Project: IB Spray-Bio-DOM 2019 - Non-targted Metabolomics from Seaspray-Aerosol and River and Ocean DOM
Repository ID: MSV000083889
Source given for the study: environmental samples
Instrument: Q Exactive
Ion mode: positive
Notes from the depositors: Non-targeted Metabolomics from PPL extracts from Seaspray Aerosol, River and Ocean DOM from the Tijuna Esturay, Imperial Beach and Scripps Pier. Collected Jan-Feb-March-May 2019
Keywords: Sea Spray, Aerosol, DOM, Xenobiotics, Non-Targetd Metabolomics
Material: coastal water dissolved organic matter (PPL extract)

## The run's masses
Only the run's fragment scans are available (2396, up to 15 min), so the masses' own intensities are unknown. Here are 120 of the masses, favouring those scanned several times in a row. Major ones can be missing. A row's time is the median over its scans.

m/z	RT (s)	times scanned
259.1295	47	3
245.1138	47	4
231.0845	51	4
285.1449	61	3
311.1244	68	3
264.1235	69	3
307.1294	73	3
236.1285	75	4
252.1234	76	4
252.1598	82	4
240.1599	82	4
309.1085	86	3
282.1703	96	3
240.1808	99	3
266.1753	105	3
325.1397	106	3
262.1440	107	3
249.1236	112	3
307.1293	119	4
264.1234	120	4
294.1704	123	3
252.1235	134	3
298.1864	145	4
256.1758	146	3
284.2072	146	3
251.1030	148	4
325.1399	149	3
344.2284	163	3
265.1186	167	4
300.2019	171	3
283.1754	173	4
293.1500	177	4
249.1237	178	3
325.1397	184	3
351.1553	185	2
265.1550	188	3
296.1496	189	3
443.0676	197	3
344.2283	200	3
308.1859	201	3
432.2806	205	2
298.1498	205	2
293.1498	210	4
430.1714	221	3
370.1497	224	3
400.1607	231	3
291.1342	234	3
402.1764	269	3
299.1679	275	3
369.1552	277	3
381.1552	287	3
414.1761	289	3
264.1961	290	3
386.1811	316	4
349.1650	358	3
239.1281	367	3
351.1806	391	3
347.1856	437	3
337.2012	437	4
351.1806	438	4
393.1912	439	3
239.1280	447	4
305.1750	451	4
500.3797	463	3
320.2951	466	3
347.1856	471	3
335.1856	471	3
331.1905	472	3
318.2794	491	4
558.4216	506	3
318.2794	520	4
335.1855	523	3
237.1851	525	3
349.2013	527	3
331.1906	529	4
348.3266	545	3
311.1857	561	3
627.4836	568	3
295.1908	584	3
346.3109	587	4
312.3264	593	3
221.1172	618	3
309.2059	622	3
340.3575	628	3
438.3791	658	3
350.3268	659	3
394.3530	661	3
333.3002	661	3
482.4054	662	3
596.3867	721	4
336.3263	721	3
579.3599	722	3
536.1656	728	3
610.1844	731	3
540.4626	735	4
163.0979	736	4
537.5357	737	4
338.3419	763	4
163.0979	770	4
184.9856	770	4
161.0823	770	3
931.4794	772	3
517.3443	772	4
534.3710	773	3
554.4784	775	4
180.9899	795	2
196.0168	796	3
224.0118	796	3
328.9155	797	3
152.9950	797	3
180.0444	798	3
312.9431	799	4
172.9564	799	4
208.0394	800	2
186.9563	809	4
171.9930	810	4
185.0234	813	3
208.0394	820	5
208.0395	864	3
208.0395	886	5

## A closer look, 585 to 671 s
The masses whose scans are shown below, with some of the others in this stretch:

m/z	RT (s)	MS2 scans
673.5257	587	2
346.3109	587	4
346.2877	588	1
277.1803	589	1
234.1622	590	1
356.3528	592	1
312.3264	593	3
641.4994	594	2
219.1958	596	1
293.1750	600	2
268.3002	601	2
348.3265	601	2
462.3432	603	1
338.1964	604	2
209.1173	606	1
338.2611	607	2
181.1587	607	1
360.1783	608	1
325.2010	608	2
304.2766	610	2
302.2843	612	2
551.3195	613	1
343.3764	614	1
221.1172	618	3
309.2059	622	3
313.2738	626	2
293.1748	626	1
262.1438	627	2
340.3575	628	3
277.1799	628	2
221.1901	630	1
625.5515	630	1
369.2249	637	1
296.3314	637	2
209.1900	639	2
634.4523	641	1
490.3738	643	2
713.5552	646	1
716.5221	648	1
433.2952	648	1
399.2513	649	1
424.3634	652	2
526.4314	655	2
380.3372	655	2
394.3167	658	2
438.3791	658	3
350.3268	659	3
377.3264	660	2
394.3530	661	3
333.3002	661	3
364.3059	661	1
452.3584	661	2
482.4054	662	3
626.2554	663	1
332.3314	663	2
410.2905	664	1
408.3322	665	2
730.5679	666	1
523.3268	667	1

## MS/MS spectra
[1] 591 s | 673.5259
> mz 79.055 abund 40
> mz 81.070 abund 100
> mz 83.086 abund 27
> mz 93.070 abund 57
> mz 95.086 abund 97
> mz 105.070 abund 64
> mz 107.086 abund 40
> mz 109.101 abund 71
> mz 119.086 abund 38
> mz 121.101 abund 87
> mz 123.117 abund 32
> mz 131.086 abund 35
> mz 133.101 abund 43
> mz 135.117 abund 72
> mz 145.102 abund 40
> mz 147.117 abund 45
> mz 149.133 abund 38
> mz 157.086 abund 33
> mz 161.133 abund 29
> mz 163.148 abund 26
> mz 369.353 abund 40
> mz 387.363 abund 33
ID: Tentative composition C37H74N2O6P+. This spectrum alone may not be enough to confirm it.
Peak assignments: 387.363 C27H47O+; 163.148 C12H19+; 161.133 C12H17+; 157.086 C8H13O3+; 149.133 C11H17+; 147.117 C11H15+; 145.102 C11H13+; 135.117 C10H15+; 133.101 C10H13+; 131.086 C10H11+; 123.117 C9H15+; 121.101 C9H13+; 119.086 C9H11+; 109.101 C8H13+; 107.086 C8H11+; 105.070 C8H9+; 95.086 C7H11+; 93.070 C7H9+; 83.086 C6H11+; 81.070 C6H9+; 79.055 C6H7+

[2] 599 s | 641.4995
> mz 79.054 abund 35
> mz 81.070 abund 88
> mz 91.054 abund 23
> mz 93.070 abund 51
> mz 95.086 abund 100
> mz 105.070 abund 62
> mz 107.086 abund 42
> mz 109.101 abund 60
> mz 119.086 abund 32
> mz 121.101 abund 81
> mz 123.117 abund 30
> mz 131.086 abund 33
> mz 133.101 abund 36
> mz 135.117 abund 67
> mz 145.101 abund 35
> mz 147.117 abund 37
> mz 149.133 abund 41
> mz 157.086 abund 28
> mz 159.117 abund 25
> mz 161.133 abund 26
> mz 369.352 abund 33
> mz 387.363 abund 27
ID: C37H69O8+; most likely C37H68O8 as [M+H]+. No structure assigned.
Peak assignments: 387.363 C27H47O+; 161.133 C12H17+; 159.117 C12H15+; 157.086 C8H13O3+; 149.133 C11H17+; 147.117 C11H15+; 145.101 C11H13+; 135.117 C10H15+; 133.101 C10H13+; 131.086 C10H11+; 123.117 C9H15+; 121.101 C9H13+; 119.086 C9H11+; 109.101 C8H13+; 107.086 C8H11+; 105.070 C8H9+; 95.086 C7H11+; 93.070 C7H9+; 91.054 C7H7+; 81.070 C6H9+; 79.054 C6H7+

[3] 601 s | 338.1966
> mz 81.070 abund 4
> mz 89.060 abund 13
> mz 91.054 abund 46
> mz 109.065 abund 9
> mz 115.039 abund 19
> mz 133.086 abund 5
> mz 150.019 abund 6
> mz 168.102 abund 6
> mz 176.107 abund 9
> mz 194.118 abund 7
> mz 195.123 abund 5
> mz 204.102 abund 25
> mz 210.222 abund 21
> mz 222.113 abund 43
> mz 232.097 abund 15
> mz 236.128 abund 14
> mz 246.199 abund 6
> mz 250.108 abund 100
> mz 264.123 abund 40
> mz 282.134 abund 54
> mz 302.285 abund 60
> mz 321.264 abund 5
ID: C18H28NO5+; most likely C18H27NO5 as [M+H]+. No structure assigned.
Peak assignments: 282.134 C14H20NO5+ (loss of C4H8); 264.123 C14H18NO4+ (loss of C4H10O); 250.108 C13H16NO4+ (loss of C5H12O); 236.128 C13H18NO3+; 222.113 C12H16NO3+; 204.102 C12H14NO2+; 195.123 C8H19O5+; 194.118 C11H16NO2+; 176.107 C11H14NO+; 168.102 C9H14NO2+; 150.019 C7H4NO3+; 115.039 C5H7O3+; 109.065 C7H9O+; 91.054 C7H7+; 81.070 C6H9+

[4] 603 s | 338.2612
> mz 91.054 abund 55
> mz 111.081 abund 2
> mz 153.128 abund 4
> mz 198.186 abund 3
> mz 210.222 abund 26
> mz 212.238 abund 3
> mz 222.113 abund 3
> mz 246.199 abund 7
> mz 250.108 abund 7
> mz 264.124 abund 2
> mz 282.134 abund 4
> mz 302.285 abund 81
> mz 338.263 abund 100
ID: Tentative composition C21H37ClN+.
Peak assignments: 338.263 C21H37ClN+ (precursor); 302.285 C21H36N+ (loss of HCl); 246.199 C14H29ClN+ (loss of C7H8); 210.222 C14H28N+; 91.054 C7H7+

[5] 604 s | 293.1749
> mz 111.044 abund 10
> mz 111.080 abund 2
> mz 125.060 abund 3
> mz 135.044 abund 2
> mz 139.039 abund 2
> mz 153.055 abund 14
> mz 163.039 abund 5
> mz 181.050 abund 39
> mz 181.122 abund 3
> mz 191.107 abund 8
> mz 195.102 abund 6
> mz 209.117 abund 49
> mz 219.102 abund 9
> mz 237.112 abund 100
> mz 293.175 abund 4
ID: C17H25O4+; most likely C17H24O4 as [M+H]+. No structure assigned.
Peak assignments: 293.175 C17H25O4+ (precursor); 237.112 C13H17O4+ (loss of C4H8); 219.102 C13H15O3+ (loss of C4H10O); 209.117 C12H17O3+ (loss of C5H8O); 195.102 C11H15O3+ (loss of C6H10O); 191.107 C12H15O2+; 181.050 C9H9O4+; 163.039 C9H7O3+; 153.055 C8H9O3+; 111.044 C6H7O2+

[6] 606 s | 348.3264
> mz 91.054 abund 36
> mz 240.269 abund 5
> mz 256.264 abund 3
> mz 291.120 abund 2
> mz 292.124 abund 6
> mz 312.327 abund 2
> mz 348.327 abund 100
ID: C23H42NO+; most likely C23H42NO as [M]+. No structure assigned. Class: Benzene and substituted derivatives.
Peak assignments: 348.327 C23H42NO+ (precursor); 256.264 C16H34NO+ (loss of C7H8); 240.269 C16H34N+; 91.054 C7H7+
Chance of each structure for C23H42NO [M]+: 16% CCCCCCCCCCCCC(O)C[N+](C)(C)Cc1ccccc1 (in silico); 84% none of these

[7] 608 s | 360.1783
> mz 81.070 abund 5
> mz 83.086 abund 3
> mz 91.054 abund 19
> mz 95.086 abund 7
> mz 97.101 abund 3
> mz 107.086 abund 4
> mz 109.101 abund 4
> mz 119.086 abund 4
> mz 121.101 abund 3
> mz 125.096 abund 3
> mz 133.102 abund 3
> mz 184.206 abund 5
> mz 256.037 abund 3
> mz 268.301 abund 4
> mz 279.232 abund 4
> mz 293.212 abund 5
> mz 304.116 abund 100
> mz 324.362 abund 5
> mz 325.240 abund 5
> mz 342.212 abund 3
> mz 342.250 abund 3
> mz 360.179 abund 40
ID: Appears at about the same time as scan 3, and together they fit one molecule, C18H27NO5, as [M+H]+ there and [M+Na]+ here. That would make the ion C18H27NNaO5+.
Peak assignments: 360.179 C18H27NNaO5+ (precursor); 304.116 C14H19NNaO5+ (loss of C4H8); 119.086 C9H11+; 95.086 C7H11+; 91.054 C7H7+; 81.070 C6H9+

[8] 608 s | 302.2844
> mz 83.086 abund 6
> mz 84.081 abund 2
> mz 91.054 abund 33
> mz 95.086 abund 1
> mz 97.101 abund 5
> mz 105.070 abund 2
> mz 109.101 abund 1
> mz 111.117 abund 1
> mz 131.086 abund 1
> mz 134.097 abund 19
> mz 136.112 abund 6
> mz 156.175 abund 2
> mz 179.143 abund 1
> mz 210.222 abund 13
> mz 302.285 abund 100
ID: C21H36N+; most likely C21H36N as [M]+. No structure assigned.
Peak assignments: 302.285 C21H36N+ (precursor); 210.222 C14H28N+ (loss of C7H8); 156.175 C10H22N+; 136.112 C9H14N+; 134.097 C9H12N+; 105.070 C8H9+; 97.101 C7H13+; 91.054 C7H7+; 84.081 C5H10N+; 83.086 C6H11+
Chance of each structure for C21H36N [M]+: 21% CCCCCCCCCC=CC[N+](C)(C)Cc1ccccc1 (in silico); 79% none of these

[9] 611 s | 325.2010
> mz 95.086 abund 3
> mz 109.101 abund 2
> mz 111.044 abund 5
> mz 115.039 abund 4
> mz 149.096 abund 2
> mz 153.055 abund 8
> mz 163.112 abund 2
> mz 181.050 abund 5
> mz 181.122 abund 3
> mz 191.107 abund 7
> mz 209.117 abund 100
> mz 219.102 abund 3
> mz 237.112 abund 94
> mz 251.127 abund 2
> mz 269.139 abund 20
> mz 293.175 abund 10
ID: C18H29O5+; most likely C18H28O5 as [M+H]+. No structure assigned.
Peak assignments: 293.175 C17H25O4+ (loss of CH4O); 269.139 C14H21O5+ (loss of C4H8); 237.112 C13H17O4+ (loss of C5H12O); 209.117 C12H17O3+; 191.107 C12H15O2+; 181.050 C9H9O4+; 153.055 C8H9O3+; 111.044 C6H7O2+

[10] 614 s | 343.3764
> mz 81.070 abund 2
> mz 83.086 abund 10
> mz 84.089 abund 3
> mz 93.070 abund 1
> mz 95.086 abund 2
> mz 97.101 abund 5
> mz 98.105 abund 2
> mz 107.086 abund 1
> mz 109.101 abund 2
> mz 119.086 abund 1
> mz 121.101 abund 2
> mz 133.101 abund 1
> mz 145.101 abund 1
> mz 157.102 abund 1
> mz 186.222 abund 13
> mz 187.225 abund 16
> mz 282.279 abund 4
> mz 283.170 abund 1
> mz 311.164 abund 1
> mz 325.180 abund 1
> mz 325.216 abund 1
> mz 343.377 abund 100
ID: Tentative composition C22H48NO+. What was isolated is the M+1 isotope of that ion.

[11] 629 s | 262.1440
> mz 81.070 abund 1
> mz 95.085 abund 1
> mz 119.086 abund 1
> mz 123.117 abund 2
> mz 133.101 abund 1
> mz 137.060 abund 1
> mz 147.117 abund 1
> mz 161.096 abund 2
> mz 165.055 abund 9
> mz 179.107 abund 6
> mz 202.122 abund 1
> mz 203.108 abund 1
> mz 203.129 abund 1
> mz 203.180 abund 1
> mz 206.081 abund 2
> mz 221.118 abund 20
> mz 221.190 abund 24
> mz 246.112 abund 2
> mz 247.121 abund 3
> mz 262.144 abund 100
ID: Ion formula C15H20NO3+; adduct and structure open.
Peak assignments: 262.144 C15H20NO3+ (precursor); 247.121 C14H17NO3+•; 246.112 C14H16NO3+ (loss of CH4); 221.118 C13H17O3+ (loss of C2H3N); 206.081 C11H12NO3+ (loss of C4H8); 179.107 C11H15O2+ (loss of C4H5NO); 165.055 C9H9O3+ (loss of C6H11N); 161.096 C11H13O+; 123.117 C9H15+

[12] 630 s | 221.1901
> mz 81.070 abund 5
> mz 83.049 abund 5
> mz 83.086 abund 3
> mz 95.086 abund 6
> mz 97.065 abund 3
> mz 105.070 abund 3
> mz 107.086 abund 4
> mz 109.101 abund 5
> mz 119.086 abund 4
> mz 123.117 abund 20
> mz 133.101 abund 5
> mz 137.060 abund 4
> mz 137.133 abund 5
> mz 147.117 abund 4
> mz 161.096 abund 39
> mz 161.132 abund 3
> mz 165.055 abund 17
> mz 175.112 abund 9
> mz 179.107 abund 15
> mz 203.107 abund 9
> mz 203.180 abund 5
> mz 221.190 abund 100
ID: C15H25O+; most likely C15H24O as [M+H]+. No structure assigned.

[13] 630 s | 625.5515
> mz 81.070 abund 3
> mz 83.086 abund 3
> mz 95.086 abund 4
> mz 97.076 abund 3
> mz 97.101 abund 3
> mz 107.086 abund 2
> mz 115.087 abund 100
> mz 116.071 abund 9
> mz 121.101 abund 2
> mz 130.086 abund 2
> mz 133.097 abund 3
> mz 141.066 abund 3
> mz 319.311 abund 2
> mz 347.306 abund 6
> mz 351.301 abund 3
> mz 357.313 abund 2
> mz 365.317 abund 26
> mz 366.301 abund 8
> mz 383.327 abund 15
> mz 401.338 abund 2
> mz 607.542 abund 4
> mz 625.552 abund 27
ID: C37H73N2O5+; most likely C37H72N2O5 as [M+H]+. No structure assigned.
Peak assignments: 625.552 C37H73N2O5+ (precursor); 383.327 C22H43N2O3+; 366.301 C22H40NO3+; 365.317 C22H41N2O2+; 116.071 C5H10NO2+; 115.087 C5H11N2O+
Chance of each structure for C37H72N2O5 [M+H]+: 14% Ornithine-containing lipid, CC(C)CCCCCCCCCCCC(=O)OC(CCCCCCCCCCCC(C)C)CC(=O)NC(CCCN)C(=O)O; 4% CCCCCCCCCCCCCCCC(=O)OC(CCCCCCCC)CCCCCCC(=O)NC(CCCN)C(=O)O; 82% none of these

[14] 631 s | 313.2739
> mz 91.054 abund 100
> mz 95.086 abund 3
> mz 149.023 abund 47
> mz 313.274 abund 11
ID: A weak lead: MG 16:0, C19H38O4, [M+H-H2O]+.
Peak assignments: 313.274 C19H37O3+ (precursor); 91.054 C7H7+

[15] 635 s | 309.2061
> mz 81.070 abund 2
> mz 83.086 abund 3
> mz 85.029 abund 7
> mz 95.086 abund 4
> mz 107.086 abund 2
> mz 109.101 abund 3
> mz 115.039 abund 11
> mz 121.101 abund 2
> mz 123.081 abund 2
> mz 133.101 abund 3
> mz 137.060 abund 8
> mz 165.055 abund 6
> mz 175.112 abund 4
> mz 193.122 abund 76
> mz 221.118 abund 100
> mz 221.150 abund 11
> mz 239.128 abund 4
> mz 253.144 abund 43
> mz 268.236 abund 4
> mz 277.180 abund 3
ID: C18H29O4+; most likely C18H28O4 as [M+H]+. No structure assigned.
Peak assignments: 253.144 C14H21O4+ (loss of C4H8); 221.118 C13H17O3+ (loss of C5H12O); 193.122 C12H17O2+; 165.055 C9H9O3+; 137.060 C8H9O2+; 115.039 C5H7O3+; 85.029 C4H5O2+

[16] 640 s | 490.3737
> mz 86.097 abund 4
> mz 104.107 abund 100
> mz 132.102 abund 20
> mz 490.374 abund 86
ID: [M+H]+ of C26H51NO7; probably LDGCC 16:0, CCCCCCCCCCCCCCCC(=O)OCC(O)COC(OCC[N+](C)(C)C)C(=O)[O-] or a near isomer.
Peak assignments: 490.374 C26H52NO7+ (precursor); 132.102 C6H14NO2+; 104.107 C5H14NO+

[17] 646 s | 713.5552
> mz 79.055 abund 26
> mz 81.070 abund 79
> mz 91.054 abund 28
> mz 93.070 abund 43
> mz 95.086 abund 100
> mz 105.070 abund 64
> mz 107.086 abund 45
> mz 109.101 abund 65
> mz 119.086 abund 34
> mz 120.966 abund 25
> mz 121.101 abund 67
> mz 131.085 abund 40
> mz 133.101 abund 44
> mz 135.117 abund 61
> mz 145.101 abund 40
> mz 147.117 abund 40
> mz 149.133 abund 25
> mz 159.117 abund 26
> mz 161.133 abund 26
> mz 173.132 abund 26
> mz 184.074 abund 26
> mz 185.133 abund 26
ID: Low-mass fragments fit 173.132 C13H17+, 161.133 C12H17+, 159.117 C12H15+, 149.133 C11H17+, 147.117 C11H15+, 145.101 C11H13+, 135.117 C10H15+, 133.101 C10H13+, 131.085 C10H11+, 121.101 C9H13+, 119.086 C9H11+, 109.101 C8H13+, 107.086 C8H11+, 105.070 C8H9+, 95.086 C7H11+, 93.070 C7H9+, 91.054 C7H7+, 81.070 C6H9+, 79.055 C6H7+. Commonly read as 91.054 (benzyl or tropylium), though other structures fit. Candidate ion formulas, none certain: C41H77O9+ 0.39. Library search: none.

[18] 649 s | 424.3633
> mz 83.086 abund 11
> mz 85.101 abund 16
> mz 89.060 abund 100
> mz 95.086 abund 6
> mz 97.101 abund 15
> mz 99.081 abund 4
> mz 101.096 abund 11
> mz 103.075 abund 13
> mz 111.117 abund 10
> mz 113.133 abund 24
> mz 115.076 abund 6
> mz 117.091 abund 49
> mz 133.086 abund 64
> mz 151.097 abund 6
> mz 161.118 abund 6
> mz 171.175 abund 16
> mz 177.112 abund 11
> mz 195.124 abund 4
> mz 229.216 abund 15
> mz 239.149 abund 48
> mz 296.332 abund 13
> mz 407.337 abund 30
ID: [M+NH4]+ of C22H46O6; probably Laureth-5, CCCCCCCCCCCCOCCOCCOCCOCCOCCO or a near isomer.
Peak assignments: 407.337 C22H47O6+ (loss of NH3); 296.332 C20H42N+; 239.149 C10H23O6+; 229.216 C14H29O2+; 195.124 C8H19O5+; 171.175 C11H23O+; 161.118 C8H17O3+; 151.097 C6H15O4+; 117.091 C6H13O2+; 115.076 C6H11O2+; 113.133 C8H17+; 111.117 C8H15+; 103.075 C5H11O2+; 101.096 C6H13O+; 97.101 C7H13+; 95.086 C7H11+; 85.101 C6H13+; 83.086 C6H11+

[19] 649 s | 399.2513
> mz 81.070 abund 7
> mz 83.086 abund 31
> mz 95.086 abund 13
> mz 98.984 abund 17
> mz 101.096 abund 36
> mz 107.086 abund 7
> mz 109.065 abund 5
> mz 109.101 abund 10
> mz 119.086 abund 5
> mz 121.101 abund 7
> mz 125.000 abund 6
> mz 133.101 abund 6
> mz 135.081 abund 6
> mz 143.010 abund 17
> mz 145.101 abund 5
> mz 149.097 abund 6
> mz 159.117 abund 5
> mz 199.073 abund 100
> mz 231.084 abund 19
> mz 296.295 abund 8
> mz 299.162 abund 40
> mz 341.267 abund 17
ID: Likely Tri(butoxyethyl)phosphate, CCCCOCCOP(=O)(OCCOCCCC)OCCOCCCC (C18H39O7P, [M+H]+).
Peak assignments: 299.162 C12H28O6P+ (*OP(=O)(OCCOCCCC)OCCOCCCC); 199.073 C6H16O5P+; 159.117 C12H15+; 149.097 C10H13O+; 145.101 C11H13+; 143.010 C2H8O5P+; 135.081 C9H11O+; 133.101 C10H13+; 125.000 C2H6O4P+; 121.101 C9H13+; 119.086 C9H11+; 109.101 C8H13+; 109.065 C7H9O+; 107.086 C8H11+; 101.096 C6H13O+ (*CCOCCCC); 98.984 H4O4P+; 95.086 C7H11+; 83.086 C6H11+; 81.070 C6H9+
Chance of each structure for C18H39O7P [M+H]+: 89% Tri(butoxyethyl)phosphate, CCCCOCCOP(=O)(OCCOCCCC)OCCOCCCC; 11% none of these

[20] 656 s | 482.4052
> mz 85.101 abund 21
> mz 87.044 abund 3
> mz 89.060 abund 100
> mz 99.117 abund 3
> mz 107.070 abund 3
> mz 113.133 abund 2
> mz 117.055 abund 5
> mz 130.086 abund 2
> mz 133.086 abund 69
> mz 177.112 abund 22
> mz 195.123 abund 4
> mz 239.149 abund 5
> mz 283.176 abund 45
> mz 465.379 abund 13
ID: C25H56NO7+; most likely C25H52O7 as [M+NH4]+. No structure assigned.
Peak assignments: 465.379 C25H53O7+ (loss of NH3); 283.176 C12H27O7+; 239.149 C10H23O6+; 195.123 C8H19O5+; 117.055 C5H9O3+; 85.101 C6H13+
Chance of each structure for C25H52O7 [M+NH4]+: 27% CCCCCCCCCCCCCOCCOCCOCCOCCOCCOCCO; 8% CCCCCCCCCCCC(C)OCCOCCOCCOCCOCCOCCO (in silico); 65% none of these

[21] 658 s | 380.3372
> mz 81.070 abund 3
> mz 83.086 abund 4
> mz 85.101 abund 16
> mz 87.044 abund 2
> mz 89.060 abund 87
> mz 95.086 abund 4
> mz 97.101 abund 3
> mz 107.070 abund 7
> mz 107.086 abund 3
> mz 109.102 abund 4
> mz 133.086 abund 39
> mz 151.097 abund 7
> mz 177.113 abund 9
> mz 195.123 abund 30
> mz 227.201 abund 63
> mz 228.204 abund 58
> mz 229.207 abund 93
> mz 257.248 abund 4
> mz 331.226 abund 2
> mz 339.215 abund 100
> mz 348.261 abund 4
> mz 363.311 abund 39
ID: Ion formula C20H46NO5+; adduct and structure open. Some main peaks are unassigned, so the spectrum may be mixed.

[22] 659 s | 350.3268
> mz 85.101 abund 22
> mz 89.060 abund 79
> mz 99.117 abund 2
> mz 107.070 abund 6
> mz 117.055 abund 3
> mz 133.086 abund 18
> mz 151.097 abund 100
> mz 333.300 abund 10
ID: [M+NH4]+ of C19H40O4; a weak lead is 2-[2-(2-tridecoxyethoxy)ethoxy]ethanol, CCCCCCCCCCCCCOCCOCCOCCO or something close to it. Class: Organooxygen compounds.
Peak assignments: 333.300 C19H41O4+ (loss of NH3); 151.097 C6H15O4+; 107.070 C4H11O3+; 85.101 C6H13+

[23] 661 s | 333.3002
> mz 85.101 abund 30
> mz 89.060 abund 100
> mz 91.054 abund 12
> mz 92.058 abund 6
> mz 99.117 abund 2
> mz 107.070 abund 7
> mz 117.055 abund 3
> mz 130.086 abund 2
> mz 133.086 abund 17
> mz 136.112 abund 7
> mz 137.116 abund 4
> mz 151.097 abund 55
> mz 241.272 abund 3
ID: Elutes with scan 22, and the two masses fit one molecule, C19H40O4, as [M+NH4]+ there and [M+H]+ here. [M+H]+ of C19H40O4; a weak lead is 2-[2-(2-tridecoxyethoxy)ethoxy]ethanol, CCCCCCCCCCCCCOCCOCCOCCO or something close to it. Class: Organooxygen compounds.
Peak assignments: 151.097 C6H15O4+; 107.070 C4H11O3+; 91.054 C7H7+; 85.101 C6H13+

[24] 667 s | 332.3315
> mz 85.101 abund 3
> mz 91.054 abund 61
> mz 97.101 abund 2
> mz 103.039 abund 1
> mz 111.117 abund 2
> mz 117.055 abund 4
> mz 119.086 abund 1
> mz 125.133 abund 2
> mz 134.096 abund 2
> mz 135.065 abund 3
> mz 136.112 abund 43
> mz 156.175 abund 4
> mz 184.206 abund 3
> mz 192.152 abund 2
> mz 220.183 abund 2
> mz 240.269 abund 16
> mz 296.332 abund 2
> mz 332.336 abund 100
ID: Candidate ion formulas, none certain: C23H42N+ 0.88. If C23H42N+: assigned ions: 240.269 C16H34N+, 184.206 C12H26N+, 156.175 C10H22N+, 136.112 C9H14N+, 91.054 C7H7+, 85.101 C6H13+. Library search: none.

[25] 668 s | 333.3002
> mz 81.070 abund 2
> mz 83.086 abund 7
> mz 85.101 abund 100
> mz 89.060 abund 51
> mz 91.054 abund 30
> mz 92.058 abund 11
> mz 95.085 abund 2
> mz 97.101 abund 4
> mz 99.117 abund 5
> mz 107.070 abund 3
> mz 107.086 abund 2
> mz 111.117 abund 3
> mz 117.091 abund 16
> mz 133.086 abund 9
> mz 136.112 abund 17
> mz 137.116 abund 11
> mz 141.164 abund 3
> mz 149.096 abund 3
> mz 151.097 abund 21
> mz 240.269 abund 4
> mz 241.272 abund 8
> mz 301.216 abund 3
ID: Comes out with scan 22, and the two masses fit one molecule, C19H40O4, as [M+NH4]+ there and [M+H]+ here. [M+H]+ of C19H40O4; a weak lead is 2-[2-(2-tridecoxyethoxy)ethoxy]ethanol, CCCCCCCCCCCCCOCCOCCOCCO or something close to it.
Peak assignments: 151.097 C6H15O4+; 117.091 C6H13O2+; 99.117 C7H15+; 97.101 C7H13+; 91.054 C7H7+; 85.101 C6H13+; 83.086 C6H11+
Chance of each structure for C19H40O4 [M+H]+: 39% 2-[2-(2-tridecoxyethoxy)ethoxy]ethanol, CCCCCCCCCCCCCOCCOCCOCCO; 61% none of these

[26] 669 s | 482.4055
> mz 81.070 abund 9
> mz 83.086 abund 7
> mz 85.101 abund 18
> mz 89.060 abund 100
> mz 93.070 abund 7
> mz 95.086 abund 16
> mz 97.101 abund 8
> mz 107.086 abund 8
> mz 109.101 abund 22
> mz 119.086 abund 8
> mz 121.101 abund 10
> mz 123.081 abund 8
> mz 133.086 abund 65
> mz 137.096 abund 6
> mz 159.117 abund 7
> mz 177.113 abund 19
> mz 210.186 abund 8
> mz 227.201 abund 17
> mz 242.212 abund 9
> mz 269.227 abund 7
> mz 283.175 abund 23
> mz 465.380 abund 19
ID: C25H56NO7+; most likely C25H52O7 as [M+NH4]+. No structure assigned. This scan alone may not settle the call.
Peak assignments: 465.380 C25H53O7+ (loss of NH3); 283.175 C12H27O7+; 242.212 C14H28NO2+; 227.201 C14H27O2+; 210.186 C13H24NO+; 159.117 C12H15+; 137.096 C9H13O+; 123.081 C8H11O+; 121.101 C9H13+; 119.086 C9H11+; 109.101 C8H13+; 107.086 C8H11+; 97.101 C7H13+; 95.086 C7H11+; 93.070 C7H9+; 85.101 C6H13+; 83.086 C6H11+; 81.070 C6H9+

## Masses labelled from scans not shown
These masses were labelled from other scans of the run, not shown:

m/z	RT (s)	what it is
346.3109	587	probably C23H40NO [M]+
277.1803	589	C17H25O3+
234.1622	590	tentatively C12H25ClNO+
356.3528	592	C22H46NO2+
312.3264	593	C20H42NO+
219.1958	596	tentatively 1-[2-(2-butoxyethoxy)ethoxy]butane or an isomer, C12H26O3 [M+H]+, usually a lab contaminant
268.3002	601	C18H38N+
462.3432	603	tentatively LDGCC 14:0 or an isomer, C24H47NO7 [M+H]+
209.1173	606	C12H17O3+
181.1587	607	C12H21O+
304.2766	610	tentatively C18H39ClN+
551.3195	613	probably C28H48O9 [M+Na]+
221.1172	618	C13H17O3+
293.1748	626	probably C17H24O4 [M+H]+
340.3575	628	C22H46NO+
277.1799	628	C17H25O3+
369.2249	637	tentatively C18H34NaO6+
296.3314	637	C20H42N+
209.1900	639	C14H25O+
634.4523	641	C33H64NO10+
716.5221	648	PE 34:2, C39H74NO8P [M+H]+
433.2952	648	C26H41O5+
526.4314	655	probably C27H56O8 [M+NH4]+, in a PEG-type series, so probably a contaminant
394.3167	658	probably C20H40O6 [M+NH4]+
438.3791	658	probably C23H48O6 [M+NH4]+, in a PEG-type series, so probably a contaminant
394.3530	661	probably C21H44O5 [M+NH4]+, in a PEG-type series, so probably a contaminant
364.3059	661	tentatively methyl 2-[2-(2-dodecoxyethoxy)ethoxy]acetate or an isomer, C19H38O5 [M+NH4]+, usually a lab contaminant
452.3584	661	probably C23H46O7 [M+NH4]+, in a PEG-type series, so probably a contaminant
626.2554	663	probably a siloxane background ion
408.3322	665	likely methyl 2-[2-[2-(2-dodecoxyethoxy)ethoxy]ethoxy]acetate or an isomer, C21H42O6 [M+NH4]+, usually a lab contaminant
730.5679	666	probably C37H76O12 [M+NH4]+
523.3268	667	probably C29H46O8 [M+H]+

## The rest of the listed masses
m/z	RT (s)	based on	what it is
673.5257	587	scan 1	tentatively C37H74N2O6P+
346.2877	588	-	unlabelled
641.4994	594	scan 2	probably C37H68O8 [M+H]+
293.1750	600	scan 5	probably C17H24O4 [M+H]+
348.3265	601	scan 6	probably C23H42NO [M]+
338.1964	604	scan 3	probably C18H27NO5 [M+H]+
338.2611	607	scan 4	tentatively C21H37ClN+
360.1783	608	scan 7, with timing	probably [M+Na]+ of the molecule that gives 338.1964 (C18H27NO5)
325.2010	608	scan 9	probably C18H28O5 [M+H]+
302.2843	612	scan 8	probably C21H36N [M]+
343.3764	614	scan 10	perhaps an isotope peak of C22H48NO+
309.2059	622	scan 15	probably C18H28O4 [M+H]+
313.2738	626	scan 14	tentatively MG 16:0, C19H38O4 [M+H-H2O]+
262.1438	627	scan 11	C15H20NO3+
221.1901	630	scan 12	probably C15H24O [M+H]+
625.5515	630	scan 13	probably C37H72N2O5 [M+H]+
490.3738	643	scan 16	likely LDGCC 16:0 or an isomer, C26H51NO7 [M+H]+
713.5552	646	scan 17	unlabelled
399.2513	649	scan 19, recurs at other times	likely Tri(butoxyethyl)phosphate, C18H39O7P [M+H]+, usually a lab contaminant (perhaps background, or a peak's tail)
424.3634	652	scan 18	likely Laureth-5 or an isomer, C22H46O6 [M+NH4]+, usually a lab contaminant
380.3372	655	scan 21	probably C20H46NO5+ (the spectrum may be mixed), in a PEG-type series, so probably a contaminant
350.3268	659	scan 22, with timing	probably [M+NH4]+ of the molecule that gives 333.3002 (tentatively 2-[2-(2-tridecoxyethoxy)ethoxy]ethanol or an isomer), usually a lab contaminant
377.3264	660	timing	probably [M+H]+ of the molecule that gives 394.3530 (C21H44O5), in a PEG-type series, so probably a contaminant
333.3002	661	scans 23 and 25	tentatively 2-[2-(2-tridecoxyethoxy)ethoxy]ethanol or an isomer, C19H40O4 [M+H]+, usually a lab contaminant
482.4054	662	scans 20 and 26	probably C25H52O7 [M+NH4]+, in a PEG-type series, so probably a contaminant
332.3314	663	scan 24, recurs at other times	unlabelled (perhaps background, or a peak's tail)
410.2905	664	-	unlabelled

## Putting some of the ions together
- At 604 s, 2 masses probably come from one molecule, C18H27NO5: 338.1964 [M+H]+ and 360.1783 [M+Na]+.
- At 661 s, 2 masses probably come from one molecule, C21H44O5, in a PEG-type series, so probably a contaminant: 394.3530 [M+NH4]+ and 377.3264 [M+H]+.
- At 661 s, 2 masses probably come from one molecule, tentatively 2-[2-(2-tridecoxyethoxy)ethoxy]ethanol or an isomer (C19H40O4), usually a lab contaminant: 333.3002 [M+H]+ and 350.3268 [M+NH4]+.